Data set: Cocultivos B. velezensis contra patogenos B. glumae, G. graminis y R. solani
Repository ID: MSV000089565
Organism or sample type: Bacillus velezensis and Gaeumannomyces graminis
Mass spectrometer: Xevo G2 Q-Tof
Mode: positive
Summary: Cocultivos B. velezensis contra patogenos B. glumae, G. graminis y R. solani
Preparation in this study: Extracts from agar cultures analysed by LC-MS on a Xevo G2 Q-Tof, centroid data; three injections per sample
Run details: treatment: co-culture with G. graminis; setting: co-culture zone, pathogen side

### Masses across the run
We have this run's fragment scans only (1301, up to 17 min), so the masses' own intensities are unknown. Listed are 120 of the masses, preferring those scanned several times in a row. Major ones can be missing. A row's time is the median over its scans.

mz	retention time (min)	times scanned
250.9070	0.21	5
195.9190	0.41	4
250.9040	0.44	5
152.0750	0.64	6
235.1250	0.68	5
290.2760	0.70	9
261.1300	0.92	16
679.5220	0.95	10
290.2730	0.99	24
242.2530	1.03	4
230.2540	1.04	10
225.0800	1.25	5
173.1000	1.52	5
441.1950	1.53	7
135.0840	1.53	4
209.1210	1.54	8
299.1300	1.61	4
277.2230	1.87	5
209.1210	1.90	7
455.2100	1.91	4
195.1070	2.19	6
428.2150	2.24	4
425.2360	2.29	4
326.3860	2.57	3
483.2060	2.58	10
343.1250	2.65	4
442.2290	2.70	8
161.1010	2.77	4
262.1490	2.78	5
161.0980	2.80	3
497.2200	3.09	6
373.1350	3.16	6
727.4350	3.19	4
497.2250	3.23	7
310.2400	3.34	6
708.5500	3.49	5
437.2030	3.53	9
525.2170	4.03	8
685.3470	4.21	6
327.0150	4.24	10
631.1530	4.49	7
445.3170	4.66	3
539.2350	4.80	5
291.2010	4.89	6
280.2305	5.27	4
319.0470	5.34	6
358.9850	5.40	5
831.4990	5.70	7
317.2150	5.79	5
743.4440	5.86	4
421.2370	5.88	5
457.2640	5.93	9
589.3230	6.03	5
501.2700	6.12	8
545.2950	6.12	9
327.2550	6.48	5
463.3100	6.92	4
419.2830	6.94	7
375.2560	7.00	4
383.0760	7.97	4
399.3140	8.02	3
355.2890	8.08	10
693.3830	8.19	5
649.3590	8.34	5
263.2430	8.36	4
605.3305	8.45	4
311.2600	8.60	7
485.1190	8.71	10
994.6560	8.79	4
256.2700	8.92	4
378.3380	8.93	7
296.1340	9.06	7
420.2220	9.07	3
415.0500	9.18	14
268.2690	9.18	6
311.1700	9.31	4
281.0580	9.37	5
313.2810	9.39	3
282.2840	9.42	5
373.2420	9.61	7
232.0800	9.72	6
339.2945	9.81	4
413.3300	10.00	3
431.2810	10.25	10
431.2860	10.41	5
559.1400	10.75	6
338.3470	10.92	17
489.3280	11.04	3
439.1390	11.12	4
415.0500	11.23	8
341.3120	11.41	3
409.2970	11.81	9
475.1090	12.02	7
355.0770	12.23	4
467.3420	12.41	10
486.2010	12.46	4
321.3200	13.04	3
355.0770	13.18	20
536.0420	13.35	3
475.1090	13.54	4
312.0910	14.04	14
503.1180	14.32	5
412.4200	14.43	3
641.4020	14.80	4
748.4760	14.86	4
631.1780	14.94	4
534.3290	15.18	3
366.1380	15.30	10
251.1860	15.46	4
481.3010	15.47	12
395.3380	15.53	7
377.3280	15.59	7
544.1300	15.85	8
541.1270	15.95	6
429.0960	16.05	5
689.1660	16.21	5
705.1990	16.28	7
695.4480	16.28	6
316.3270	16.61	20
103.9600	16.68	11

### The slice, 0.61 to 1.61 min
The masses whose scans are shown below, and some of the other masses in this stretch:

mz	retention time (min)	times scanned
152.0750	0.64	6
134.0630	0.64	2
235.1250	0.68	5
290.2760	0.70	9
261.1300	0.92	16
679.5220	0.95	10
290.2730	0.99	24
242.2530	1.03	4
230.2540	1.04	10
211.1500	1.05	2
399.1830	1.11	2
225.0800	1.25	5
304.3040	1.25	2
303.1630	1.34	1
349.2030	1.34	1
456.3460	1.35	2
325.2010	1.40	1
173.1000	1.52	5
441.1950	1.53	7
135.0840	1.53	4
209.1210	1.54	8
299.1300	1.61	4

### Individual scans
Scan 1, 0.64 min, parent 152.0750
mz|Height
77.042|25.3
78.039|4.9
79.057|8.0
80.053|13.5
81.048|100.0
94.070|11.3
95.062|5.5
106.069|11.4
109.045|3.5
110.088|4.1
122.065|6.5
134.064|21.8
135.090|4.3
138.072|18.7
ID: Precursor loses H2O to 134.064, CH2O2 to 106.069, C2H5NO2 to 77.042.

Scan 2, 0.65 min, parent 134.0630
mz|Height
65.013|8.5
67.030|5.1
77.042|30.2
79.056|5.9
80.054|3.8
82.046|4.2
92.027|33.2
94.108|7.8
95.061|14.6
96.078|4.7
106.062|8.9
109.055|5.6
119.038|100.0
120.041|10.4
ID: Not annotated.

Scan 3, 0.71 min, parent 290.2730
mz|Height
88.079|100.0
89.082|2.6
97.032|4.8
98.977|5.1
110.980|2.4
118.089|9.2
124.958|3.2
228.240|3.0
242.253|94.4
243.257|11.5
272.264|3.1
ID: Ion formula probably C16H36NO3+. Some main peaks are unassigned, so the spectrum may be mixed.

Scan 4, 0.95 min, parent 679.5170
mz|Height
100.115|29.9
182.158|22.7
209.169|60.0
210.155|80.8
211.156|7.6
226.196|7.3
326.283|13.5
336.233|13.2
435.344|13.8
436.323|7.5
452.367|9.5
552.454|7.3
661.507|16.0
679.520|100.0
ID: Composition C36H67N6O6+; not identified further.

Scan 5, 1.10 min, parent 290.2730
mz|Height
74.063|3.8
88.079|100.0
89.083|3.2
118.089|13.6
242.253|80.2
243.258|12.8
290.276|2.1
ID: Ion formula probably C16H36NO3+. Some main peaks are unassigned, so the spectrum may be mixed.

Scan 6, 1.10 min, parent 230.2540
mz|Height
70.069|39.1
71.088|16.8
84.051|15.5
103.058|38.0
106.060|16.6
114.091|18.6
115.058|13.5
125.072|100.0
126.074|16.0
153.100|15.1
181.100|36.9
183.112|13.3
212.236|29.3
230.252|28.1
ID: No annotation.

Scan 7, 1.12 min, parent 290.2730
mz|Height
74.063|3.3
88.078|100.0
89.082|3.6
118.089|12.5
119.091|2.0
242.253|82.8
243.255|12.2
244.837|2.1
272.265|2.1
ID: Ion formula probably C16H36NO3+. Some main peaks are unassigned, so the spectrum may be mixed.

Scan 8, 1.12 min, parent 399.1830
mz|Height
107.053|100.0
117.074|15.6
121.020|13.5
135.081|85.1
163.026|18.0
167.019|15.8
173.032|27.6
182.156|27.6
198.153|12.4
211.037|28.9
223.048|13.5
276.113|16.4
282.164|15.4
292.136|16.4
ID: Ion formula probably C23H27O6+. Some main peaks are unassigned, so the spectrum may be mixed.

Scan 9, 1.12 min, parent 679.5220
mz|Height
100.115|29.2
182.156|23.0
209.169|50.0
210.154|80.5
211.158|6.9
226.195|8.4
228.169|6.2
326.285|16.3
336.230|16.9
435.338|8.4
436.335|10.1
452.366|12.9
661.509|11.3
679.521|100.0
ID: Precursor loses H2O to 661.509.

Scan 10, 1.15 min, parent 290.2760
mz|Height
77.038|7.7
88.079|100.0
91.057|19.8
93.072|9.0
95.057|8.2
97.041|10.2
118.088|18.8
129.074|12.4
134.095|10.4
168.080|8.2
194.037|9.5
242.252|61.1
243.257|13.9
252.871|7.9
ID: Not annotated.

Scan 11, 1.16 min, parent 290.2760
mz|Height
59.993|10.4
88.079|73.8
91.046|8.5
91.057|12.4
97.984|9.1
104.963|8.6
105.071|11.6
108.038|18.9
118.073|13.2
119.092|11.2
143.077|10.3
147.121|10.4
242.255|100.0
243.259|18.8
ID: Not annotated.

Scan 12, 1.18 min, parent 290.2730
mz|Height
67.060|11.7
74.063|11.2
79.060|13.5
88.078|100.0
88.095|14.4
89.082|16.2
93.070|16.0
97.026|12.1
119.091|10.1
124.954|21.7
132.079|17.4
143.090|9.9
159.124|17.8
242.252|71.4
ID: No confident match or formula.

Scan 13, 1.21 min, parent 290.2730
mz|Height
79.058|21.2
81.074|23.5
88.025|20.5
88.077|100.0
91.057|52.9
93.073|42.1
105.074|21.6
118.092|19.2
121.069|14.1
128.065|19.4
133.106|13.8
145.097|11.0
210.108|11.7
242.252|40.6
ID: Unknown.

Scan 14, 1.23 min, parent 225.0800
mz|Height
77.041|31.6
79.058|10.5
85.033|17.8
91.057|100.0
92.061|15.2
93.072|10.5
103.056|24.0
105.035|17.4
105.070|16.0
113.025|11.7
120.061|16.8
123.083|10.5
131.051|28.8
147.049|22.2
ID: Low-mass fragments fit 105.070 C8H9+.

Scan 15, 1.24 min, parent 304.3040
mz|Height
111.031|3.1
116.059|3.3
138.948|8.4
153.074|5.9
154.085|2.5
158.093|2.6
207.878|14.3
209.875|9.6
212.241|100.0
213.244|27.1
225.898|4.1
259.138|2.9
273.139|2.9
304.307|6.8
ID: Ion formula probably C21H38N+. A better scan would help confirm this. Some main peaks are unassigned, so the spectrum may be mixed.

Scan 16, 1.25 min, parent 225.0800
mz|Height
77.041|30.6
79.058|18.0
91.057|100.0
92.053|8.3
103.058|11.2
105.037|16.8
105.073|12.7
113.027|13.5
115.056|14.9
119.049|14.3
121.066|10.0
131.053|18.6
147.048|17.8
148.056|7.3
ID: Low-mass fragments fit 121.066 C8H9O+.

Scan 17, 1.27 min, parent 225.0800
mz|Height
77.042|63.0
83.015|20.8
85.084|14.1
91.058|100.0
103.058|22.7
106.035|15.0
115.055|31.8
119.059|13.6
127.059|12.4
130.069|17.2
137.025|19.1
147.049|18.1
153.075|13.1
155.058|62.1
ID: Low-mass fragments fit 115.055 C9H7+.

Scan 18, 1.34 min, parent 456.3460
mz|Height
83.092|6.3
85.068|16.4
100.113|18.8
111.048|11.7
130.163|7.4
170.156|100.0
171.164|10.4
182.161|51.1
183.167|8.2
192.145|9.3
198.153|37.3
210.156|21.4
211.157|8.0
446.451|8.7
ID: Low-mass fragments fit 170.156 C10H20NO+, 100.113 C6H14N+.

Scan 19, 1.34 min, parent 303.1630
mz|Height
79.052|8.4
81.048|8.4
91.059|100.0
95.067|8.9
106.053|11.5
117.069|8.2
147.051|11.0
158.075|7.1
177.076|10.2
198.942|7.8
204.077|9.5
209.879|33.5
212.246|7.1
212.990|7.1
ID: No annotation.

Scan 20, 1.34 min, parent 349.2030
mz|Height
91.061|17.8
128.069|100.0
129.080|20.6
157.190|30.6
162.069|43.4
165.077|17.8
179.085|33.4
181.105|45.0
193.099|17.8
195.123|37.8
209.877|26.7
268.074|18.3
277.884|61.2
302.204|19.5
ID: Ion formula probably C20H29O5+. Some main peaks are unassigned, so the spectrum may be mixed.

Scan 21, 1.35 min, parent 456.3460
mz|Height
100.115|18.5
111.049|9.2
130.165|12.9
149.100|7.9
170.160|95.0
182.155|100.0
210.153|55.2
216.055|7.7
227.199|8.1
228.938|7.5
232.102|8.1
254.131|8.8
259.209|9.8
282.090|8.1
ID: Unknown.

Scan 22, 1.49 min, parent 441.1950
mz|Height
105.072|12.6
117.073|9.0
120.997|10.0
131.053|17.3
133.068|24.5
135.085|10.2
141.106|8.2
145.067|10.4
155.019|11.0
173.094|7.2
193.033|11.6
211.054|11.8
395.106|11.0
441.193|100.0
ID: No confident match or formula.

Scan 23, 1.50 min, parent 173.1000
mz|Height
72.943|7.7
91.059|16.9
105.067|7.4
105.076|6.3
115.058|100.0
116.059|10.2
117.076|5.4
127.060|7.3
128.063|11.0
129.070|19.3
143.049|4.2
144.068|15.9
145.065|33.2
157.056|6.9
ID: Unknown.

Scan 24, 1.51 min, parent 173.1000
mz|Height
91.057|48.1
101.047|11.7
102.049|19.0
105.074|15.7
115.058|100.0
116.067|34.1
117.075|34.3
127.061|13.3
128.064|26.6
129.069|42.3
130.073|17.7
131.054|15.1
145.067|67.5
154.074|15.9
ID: Precursor loses C3H6 to 131.054.

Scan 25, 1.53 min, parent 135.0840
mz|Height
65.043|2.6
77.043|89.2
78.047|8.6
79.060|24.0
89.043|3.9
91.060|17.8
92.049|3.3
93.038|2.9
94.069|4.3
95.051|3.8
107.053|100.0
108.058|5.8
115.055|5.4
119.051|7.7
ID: Precursor loses C2H4 to 107.053.

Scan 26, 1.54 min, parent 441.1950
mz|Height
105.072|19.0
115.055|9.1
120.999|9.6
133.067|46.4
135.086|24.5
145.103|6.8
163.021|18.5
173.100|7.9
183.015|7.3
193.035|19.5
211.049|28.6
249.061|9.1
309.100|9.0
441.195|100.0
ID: Low-mass fragments fit 115.055 C9H7+.

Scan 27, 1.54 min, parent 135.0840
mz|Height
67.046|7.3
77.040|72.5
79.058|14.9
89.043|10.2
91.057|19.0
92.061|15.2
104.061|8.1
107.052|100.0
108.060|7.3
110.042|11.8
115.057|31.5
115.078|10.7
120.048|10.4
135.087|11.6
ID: Precursor loses HF to 115.078, C2H4 to 107.052.

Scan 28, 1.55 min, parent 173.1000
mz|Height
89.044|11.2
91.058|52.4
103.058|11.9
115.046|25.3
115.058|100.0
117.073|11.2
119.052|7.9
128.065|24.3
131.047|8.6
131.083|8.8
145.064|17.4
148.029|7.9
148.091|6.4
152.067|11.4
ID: No confident match or formula.

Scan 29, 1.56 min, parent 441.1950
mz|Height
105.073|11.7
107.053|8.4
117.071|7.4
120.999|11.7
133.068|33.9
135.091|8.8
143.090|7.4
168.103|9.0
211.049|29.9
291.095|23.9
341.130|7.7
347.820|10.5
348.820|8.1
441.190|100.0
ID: Low-mass fragments fit 117.071 C9H9+.

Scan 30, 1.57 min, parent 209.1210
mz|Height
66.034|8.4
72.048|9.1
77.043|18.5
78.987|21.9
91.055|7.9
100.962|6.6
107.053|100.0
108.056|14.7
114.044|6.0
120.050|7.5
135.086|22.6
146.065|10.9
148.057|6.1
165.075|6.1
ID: Not annotated.

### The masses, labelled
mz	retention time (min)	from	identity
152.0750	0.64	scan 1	not assigned
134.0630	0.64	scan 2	not assigned
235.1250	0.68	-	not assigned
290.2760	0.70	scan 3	tentatively C16H36NO3+ (the spectrum may be mixed)
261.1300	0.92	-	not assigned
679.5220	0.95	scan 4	probably C36H67N6O6+
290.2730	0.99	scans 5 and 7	tentatively C16H36NO3+ (the spectrum may be mixed)
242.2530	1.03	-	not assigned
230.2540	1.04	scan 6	not assigned
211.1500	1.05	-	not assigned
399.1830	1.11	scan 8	tentatively C23H27O6+ (the spectrum may be mixed)
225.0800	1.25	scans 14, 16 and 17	not assigned
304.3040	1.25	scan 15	tentatively C21H38N+ (the spectrum may be mixed)
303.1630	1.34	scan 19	not assigned
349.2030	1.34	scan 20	tentatively C20H29O5+ (the spectrum may be mixed)
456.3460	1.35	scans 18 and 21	not assigned
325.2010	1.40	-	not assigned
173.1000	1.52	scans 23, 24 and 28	not assigned
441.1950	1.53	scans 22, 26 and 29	not assigned
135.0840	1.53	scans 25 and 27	not assigned
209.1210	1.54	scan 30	not assigned
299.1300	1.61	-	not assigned